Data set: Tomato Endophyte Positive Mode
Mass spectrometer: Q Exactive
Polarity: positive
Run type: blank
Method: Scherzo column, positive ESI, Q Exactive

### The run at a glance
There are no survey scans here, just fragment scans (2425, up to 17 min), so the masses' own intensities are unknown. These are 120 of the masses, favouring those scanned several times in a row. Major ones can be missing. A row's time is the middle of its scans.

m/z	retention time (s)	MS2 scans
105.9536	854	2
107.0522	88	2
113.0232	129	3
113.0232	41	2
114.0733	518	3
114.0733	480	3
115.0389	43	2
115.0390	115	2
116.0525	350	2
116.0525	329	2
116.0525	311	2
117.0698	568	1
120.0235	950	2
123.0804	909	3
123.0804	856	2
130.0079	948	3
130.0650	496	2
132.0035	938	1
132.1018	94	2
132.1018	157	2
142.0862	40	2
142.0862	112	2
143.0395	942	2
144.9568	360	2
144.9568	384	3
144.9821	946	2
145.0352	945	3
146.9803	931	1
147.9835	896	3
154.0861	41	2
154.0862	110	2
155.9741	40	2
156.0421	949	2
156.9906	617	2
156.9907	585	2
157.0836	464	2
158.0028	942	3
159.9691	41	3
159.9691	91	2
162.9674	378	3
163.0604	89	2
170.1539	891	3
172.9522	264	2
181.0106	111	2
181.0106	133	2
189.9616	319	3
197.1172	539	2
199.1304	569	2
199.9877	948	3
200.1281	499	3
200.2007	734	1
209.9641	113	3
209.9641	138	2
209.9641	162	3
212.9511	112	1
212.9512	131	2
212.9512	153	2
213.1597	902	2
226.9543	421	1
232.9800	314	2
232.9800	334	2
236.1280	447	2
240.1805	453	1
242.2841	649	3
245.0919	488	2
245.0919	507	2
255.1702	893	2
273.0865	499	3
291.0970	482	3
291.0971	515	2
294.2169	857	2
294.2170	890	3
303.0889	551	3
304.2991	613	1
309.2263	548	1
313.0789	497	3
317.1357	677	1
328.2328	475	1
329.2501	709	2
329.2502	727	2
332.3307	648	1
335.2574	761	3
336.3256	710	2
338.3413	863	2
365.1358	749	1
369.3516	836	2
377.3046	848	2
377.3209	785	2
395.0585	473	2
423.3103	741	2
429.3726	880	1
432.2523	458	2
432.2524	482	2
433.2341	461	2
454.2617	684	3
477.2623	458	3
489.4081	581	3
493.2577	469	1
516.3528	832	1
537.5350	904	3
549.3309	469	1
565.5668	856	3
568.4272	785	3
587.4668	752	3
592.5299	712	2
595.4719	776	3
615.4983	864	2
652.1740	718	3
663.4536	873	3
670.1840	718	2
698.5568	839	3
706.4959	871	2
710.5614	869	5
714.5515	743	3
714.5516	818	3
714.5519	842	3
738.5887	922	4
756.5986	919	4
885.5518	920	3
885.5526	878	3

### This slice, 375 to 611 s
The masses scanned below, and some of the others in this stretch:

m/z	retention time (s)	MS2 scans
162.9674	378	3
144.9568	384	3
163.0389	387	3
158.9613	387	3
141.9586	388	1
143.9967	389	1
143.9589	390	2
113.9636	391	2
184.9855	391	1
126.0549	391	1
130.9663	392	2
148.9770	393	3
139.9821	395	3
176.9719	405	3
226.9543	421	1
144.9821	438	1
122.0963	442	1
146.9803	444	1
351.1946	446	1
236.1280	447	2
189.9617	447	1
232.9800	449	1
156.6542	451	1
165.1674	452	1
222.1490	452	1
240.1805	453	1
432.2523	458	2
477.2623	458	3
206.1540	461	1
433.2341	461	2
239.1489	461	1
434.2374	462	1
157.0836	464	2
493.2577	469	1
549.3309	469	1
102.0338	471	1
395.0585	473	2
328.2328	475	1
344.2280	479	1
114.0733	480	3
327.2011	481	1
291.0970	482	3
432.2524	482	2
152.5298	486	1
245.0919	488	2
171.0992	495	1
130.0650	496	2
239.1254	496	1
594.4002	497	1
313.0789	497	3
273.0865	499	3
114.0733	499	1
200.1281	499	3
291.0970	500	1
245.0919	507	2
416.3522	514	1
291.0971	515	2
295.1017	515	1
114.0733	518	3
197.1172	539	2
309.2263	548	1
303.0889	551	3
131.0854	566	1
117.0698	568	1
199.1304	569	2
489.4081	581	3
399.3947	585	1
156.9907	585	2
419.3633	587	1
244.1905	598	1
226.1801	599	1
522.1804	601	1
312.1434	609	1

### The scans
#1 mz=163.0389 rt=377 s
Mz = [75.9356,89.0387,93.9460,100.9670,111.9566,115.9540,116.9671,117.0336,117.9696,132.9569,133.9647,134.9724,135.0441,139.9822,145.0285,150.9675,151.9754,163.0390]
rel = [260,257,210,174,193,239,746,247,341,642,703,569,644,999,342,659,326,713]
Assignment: Tentative composition C9H7O3+. Much of the strong signal is not assigned to this ion.

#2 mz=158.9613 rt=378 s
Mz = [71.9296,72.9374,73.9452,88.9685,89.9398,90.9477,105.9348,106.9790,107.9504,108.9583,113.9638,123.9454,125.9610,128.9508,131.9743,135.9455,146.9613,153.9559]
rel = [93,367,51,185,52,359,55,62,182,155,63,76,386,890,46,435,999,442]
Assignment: Likely salt cluster ion. Confidence 0.80.

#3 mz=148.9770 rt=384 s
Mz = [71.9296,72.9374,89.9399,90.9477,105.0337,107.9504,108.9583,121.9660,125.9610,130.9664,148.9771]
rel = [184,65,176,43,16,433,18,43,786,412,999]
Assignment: Likely iron adduct ion: FeC2H7NO3+. Confidence 0.97.

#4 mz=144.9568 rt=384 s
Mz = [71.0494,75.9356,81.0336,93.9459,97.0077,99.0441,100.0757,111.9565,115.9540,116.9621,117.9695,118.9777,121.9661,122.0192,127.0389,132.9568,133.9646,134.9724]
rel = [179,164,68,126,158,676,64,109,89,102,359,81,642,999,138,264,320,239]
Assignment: Precursor loses CO to 116.9621.

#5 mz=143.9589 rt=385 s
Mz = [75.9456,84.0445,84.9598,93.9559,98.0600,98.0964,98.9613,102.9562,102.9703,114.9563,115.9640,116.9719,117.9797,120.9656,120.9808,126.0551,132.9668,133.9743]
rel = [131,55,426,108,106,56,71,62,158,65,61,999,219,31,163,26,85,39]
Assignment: Likely inorganic or metal-containing ion. Confidence 0.80.

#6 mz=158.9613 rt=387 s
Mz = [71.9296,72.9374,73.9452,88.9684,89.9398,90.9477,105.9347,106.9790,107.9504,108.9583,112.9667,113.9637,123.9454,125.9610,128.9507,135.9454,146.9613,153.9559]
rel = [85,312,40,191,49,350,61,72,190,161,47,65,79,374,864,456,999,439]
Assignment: Likely salt cluster ion. Confidence 0.80.

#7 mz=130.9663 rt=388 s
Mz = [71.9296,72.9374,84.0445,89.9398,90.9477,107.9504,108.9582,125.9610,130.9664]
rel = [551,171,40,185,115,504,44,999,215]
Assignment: Likely inorganic or metal-containing ion. Confidence 0.80.

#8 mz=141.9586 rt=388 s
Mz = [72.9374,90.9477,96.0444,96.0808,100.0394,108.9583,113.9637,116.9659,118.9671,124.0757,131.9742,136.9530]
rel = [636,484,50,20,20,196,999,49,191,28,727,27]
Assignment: Likely inorganic or metal-containing ion. Confidence 0.80.

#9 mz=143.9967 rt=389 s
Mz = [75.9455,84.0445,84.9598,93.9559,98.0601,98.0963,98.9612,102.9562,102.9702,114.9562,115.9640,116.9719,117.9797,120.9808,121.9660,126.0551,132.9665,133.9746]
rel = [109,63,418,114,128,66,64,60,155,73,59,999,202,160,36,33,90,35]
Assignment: Likely inorganic or metal-containing ion. This scan alone may not settle the call. Confidence 0.78.

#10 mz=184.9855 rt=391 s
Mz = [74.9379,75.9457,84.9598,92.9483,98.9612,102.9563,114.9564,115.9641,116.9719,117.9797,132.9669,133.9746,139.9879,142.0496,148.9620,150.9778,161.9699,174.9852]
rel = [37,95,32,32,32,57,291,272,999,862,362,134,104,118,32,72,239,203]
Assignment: Likely inorganic or metal-containing ion. Confidence 0.80.

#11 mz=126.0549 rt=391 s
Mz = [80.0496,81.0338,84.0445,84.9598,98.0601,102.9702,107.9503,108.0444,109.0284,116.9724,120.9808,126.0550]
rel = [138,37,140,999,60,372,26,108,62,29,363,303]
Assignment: Likely formula C6H7NO2 ([M+H]+, ion C6H8NO2+). Much of the strong signal is not assigned to this ion.

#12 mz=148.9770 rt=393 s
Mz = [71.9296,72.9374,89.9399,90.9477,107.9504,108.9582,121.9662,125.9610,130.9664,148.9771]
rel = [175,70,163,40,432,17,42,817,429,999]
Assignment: Likely iron adduct ion: FeC2H7NO3+. Confidence 0.97.

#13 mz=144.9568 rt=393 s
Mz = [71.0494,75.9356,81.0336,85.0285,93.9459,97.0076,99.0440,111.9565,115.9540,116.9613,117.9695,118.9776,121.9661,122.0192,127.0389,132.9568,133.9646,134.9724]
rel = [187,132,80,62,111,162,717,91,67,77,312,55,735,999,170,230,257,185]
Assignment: No confident match or formula.

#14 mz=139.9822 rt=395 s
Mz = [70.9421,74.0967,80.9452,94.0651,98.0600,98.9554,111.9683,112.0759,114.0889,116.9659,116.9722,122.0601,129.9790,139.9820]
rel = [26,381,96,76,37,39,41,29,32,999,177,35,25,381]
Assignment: Likely inorganic or metal-containing ion. This scan alone may not settle the call. Confidence 0.78.

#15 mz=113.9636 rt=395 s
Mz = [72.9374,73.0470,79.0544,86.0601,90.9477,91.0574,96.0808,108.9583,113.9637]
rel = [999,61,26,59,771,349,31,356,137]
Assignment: Likely iron adduct ion: FeC2H4NO+. Confidence 0.97.

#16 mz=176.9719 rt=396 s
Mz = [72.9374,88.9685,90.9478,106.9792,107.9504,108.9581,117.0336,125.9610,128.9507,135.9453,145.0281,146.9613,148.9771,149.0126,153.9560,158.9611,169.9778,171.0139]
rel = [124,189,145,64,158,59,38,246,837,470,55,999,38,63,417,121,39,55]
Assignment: Likely inorganic or metal-containing ion. Confidence 0.80.

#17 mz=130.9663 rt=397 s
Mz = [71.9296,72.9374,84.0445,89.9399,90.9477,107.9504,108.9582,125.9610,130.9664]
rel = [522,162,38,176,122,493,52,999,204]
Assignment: Likely inorganic or metal-containing ion. Confidence 0.80.

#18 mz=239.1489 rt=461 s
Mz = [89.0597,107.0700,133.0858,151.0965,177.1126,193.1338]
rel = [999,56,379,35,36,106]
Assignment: Ion formula C10H23O6+; adduct and structure open. Confidence 1.00. Likely class: Organooxygen compounds. Possibly formed in the source.
Fragment ions: m/z 89.0597 C4H9O2+; m/z 107.0700 C4H11O3+; m/z 133.0858 C6H13O3+

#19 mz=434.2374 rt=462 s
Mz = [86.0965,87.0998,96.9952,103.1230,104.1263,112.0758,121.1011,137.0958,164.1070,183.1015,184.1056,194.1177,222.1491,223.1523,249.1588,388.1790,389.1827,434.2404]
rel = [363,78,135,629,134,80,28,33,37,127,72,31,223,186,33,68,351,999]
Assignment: Small ions: 164.1070 C10H14NO+, 137.0958 C9H13O+, 112.0758 C6H10NO+, 103.1230 C5H15N2+, 86.0965 C5H12N+. Often a marker: 86.0965 (leucine or isoleucine immonium); isomers are possible.

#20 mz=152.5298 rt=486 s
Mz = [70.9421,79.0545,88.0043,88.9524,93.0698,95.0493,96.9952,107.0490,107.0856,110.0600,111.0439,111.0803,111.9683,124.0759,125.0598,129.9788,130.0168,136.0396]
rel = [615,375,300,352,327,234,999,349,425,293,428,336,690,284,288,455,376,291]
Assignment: Unknown.

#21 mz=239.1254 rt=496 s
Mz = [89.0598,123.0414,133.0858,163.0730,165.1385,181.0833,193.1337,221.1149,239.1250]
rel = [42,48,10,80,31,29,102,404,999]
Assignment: Likely formula C11H20O4 ([M+Na]+, ion C11H20NaO4+). Confidence 0.97.
Fragment ions: m/z 89.0598 C4H9O2+; m/z 123.0414 C5H8NaO2+; m/z 163.0730 C8H12NaO2+ loss of C3H8O2; m/z 181.0833 C8H14NaO3+ loss of C3H6O; m/z 221.1149 C11H18NaO3+ loss of H2O; m/z 239.1250 precursor

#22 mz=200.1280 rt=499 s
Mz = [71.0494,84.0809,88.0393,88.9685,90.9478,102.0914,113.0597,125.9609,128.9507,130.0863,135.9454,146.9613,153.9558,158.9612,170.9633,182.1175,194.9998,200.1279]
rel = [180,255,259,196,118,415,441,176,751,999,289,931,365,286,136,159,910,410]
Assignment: Ion formula C10H18NO3+; adduct and structure open. This scan alone may not settle the call. Much of the strong signal is not assigned to this ion.

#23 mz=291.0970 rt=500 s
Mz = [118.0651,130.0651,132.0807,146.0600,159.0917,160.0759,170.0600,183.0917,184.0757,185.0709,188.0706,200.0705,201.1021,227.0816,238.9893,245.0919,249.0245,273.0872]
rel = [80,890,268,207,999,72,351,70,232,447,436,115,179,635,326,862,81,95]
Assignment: Malonyltryptophan, O=C(O)CC(=O)NC(Cc1c[nH]c2ccccc12)C(=O)O or a close isomer (C14H14N2O5, [M+H]+). Confidence 0.94. Likely class: Carboxylic acids and derivatives.
Ranked candidates for C14H14N2O5 [M+H]+: Malonyltryptophan, O=C(O)CC(=O)NC(Cc1c[nH]c2ccccc12)C(=O)O: 0.34; none of these: 0.66
Fragment ions: m/z 118.0651 C8H8N+; m/z 130.0651 C9H8N+; m/z 132.0807 C9H10N+; m/z 146.0600 C9H8NO+; m/z 159.0917 C10H11N2+; m/z 160.0759 C10H10NO+; m/z 170.0600 C11H8NO+; m/z 183.0917 C12H11N2+; m/z 184.0757 C12H10NO+; m/z 185.0709 C11H9N2O+; m/z 188.0706 C11H10NO2+; m/z 200.0705 C12H10NO2+ loss of C2H5NO3; m/z 201.1021 C12H13N2O+ loss of C2H2O4; m/z 227.0816 C13H11N2O2+ loss of CH2O2 + H2O; m/z 245.0919 C13H13N2O3+ loss of CH2O2; m/z 273.0872 C14H13N2O4+ loss of H2O

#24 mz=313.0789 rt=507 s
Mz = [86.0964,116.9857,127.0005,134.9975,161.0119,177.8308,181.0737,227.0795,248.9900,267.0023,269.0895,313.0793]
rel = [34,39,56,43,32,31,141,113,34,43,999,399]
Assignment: Appears at about the same time as scan 23, and together they fit one molecule, C14H14N2O5, as [M+H]+ there and [M+Na]+ here. [M+Na]+ of C14H14N2O5; probably Malonyltryptophan, O=C(O)CC(=O)NC(Cc1c[nH]c2ccccc12)C(=O)O or a near isomer. Confidence 0.78. Likely class: Carboxylic acids and derivatives.
Ranked candidates for C14H14N2O5 [M+Na]+: Malonyltryptophan, O=C(O)CC(=O)NC(Cc1c[nH]c2ccccc12)C(=O)O: 0.31; none of these: 0.69
Fragment ions: m/z 127.0005 C3H4NaO4+; m/z 181.0737 C10H10N2Na+; m/z 227.0795 C11H12N2NaO2+ loss of C3H2O3; m/z 269.0895 C13H14N2NaO3+ loss of CO2; m/z 313.0793 precursor

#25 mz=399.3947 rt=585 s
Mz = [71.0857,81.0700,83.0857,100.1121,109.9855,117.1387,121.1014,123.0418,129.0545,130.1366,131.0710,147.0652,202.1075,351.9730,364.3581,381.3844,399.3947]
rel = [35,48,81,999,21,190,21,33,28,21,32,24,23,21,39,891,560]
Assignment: Likely formula C24H50N2O2 ([M+H]+, ion C24H51N2O2+). Confidence 0.99. Likely class: Fatty Acyls.
Fragment ions: m/z 81.0700 C6H9+; m/z 83.0857 C6H11+; m/z 100.1121 C6H14N+; m/z 117.1387 C6H17N2+; m/z 381.3844 C24H49N2O+ loss of H2O; m/z 399.3947 precursor

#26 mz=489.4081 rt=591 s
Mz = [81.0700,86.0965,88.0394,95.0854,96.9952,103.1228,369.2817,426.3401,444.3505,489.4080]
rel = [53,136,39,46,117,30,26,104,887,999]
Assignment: Precursor loses C2H7N to 444.3505. Small ions: 95.0854 C7H11+, 86.0965 C5H12N+, 81.0700 C6H9+. Often a marker: 86.0965 (leucine or isoleucine immonium); isomers are possible. Formula candidates: C27H57N2O3S+, score 0.45.

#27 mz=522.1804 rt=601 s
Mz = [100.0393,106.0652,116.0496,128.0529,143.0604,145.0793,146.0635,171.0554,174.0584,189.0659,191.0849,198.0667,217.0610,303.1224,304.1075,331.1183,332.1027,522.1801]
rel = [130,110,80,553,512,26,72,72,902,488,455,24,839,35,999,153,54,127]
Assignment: Likely formula C26H27N5O5S ([M+H]+, ion C26H28N5O5S+). Confidence 0.91.
Fragment ions: m/z 100.0393 C4H6NO2+; m/z 106.0652 C7H8N+; m/z 116.0496 C8H6N+; m/z 128.0529 C6H10NS+; m/z 143.0604 C9H7N2+; m/z 146.0635 C6H12NOS+; m/z 174.0584 C7H12NO2S+; m/z 189.0659 C10H9N2O2+; m/z 331.1183 C19H15N4O2+; m/z 522.1801 precursor

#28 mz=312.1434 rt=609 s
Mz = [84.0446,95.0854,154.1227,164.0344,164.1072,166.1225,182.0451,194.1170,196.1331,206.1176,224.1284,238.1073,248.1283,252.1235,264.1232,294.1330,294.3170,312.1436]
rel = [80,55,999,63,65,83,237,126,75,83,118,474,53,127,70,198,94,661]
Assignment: Precursor loses H2O to 294.1330, C2H4O2 to 252.1235. Formula candidates: C15H22NO6+, score 0.89. Top candidate: [M+H]+ of C15H21NO6. Assuming C15H22NO6+: fragments: 294.1330 C15H20NO5+, 264.1232 C14H18NO4+, 252.1235 C13H18NO4+, 248.1283 C14H18NO3+, 238.1073 C12H16NO4+, 224.1284 C12H18NO3+, 206.1176 C12H16NO2+, 196.1331 C11H18NO2+, 194.1170 C11H16NO2+, 182.0451 C8H8NO4+, 166.1225 C10H16NO+, 164.1072 C10H14NO+, 164.0344 C8H6NO3+, 154.1227 C9H16NO+, 95.0854 C7H11+, 84.0446 C4H6NO+.

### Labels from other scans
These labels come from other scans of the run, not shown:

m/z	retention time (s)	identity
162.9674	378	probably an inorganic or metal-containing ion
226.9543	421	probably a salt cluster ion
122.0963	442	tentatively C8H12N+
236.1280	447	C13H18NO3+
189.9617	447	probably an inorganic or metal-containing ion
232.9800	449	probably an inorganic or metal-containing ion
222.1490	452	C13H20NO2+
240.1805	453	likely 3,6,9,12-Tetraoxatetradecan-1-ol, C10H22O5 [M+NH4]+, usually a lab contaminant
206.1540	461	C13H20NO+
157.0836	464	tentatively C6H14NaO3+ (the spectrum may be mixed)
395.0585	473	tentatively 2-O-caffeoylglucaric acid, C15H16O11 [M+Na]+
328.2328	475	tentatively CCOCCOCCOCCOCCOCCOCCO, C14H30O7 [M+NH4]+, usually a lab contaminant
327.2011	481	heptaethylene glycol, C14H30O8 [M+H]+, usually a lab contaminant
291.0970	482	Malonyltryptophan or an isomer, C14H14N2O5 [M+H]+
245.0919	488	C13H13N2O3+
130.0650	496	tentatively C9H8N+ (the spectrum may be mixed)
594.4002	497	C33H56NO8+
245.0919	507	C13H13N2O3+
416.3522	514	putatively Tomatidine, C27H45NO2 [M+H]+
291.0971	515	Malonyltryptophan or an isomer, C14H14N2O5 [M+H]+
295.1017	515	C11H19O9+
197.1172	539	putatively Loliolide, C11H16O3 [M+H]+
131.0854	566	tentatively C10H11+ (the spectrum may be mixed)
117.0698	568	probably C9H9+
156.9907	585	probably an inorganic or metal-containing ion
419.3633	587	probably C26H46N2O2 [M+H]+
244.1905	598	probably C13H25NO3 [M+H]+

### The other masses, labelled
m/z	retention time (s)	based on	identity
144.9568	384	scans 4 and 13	unknown
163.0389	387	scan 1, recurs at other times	tentatively C9H7O3+ (the spectrum may be mixed) (perhaps background, or a peak's tail)
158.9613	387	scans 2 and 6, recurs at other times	probably a salt cluster ion (perhaps background, or a peak's tail)
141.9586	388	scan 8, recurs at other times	probably an inorganic or metal-containing ion (perhaps background, or a peak's tail)
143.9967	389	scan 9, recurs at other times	probably an inorganic or metal-containing ion (perhaps background, or a peak's tail)
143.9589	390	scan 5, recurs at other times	probably an inorganic or metal-containing ion (perhaps background, or a peak's tail)
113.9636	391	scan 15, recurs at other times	probably an iron adduct ion (perhaps background, or a peak's tail)
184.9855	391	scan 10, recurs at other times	probably an inorganic or metal-containing ion (perhaps background, or a peak's tail)
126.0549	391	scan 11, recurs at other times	probably C6H7NO2 [M+H]+ (the spectrum may be mixed) (perhaps background, or a peak's tail)
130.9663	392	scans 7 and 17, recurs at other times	probably an inorganic or metal-containing ion (perhaps background, or a peak's tail)
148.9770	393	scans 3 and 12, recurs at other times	probably an iron adduct ion (perhaps background, or a peak's tail)
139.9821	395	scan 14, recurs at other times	probably an inorganic or metal-containing ion (perhaps background, or a peak's tail)
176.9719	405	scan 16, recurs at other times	probably an inorganic or metal-containing ion (perhaps background, or a peak's tail)
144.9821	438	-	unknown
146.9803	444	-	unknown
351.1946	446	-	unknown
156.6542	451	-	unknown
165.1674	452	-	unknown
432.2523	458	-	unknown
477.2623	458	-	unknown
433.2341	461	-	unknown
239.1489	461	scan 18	C10H23O6+
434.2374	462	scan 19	unknown
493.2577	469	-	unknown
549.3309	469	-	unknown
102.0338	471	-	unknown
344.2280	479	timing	probably [M+NH4]+ of the molecule that gives 327.2011 (heptaethylene glycol), usually a lab contaminant
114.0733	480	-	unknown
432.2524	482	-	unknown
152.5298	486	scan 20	unknown
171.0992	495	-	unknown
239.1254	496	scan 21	probably C11H20O4 [M+Na]+
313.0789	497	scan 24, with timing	probably [M+Na]+ of the molecule that gives 291.0970 (Malonyltryptophan or an isomer)
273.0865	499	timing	probably [M+H-H2O]+ of the molecule that gives 291.0970 (Malonyltryptophan or an isomer)
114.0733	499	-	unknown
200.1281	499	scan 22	probably C10H18NO3+ (the spectrum may be mixed)
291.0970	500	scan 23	Malonyltryptophan or an isomer, C14H14N2O5 [M+H]+
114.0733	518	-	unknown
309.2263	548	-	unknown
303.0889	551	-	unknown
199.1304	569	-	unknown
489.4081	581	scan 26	unknown
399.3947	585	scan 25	probably C24H50N2O2 [M+H]+
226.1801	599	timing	probably [M+H-H2O]+ of the molecule that gives 244.1905 (C13H25NO3)
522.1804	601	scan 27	probably C26H27N5O5S [M+H]+
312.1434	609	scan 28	unknown

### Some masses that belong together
- At 481 s, 2 masses probably come from one molecule, heptaethylene glycol (C14H30O8), usually a lab contaminant: 327.2011 [M+H]+ and 344.2280 [M+NH4]+.
- At 500 s, 3 masses probably come from one molecule, Malonyltryptophan or an isomer (C14H14N2O5): 291.0970 [M+H]+, 313.0789 [M+Na]+ and 273.0865 [M+H-H2O]+.
- At 598 s, 2 masses probably come from one molecule, C13H25NO3: 244.1905 [M+H]+ and 226.1801 [M+H-H2O]+.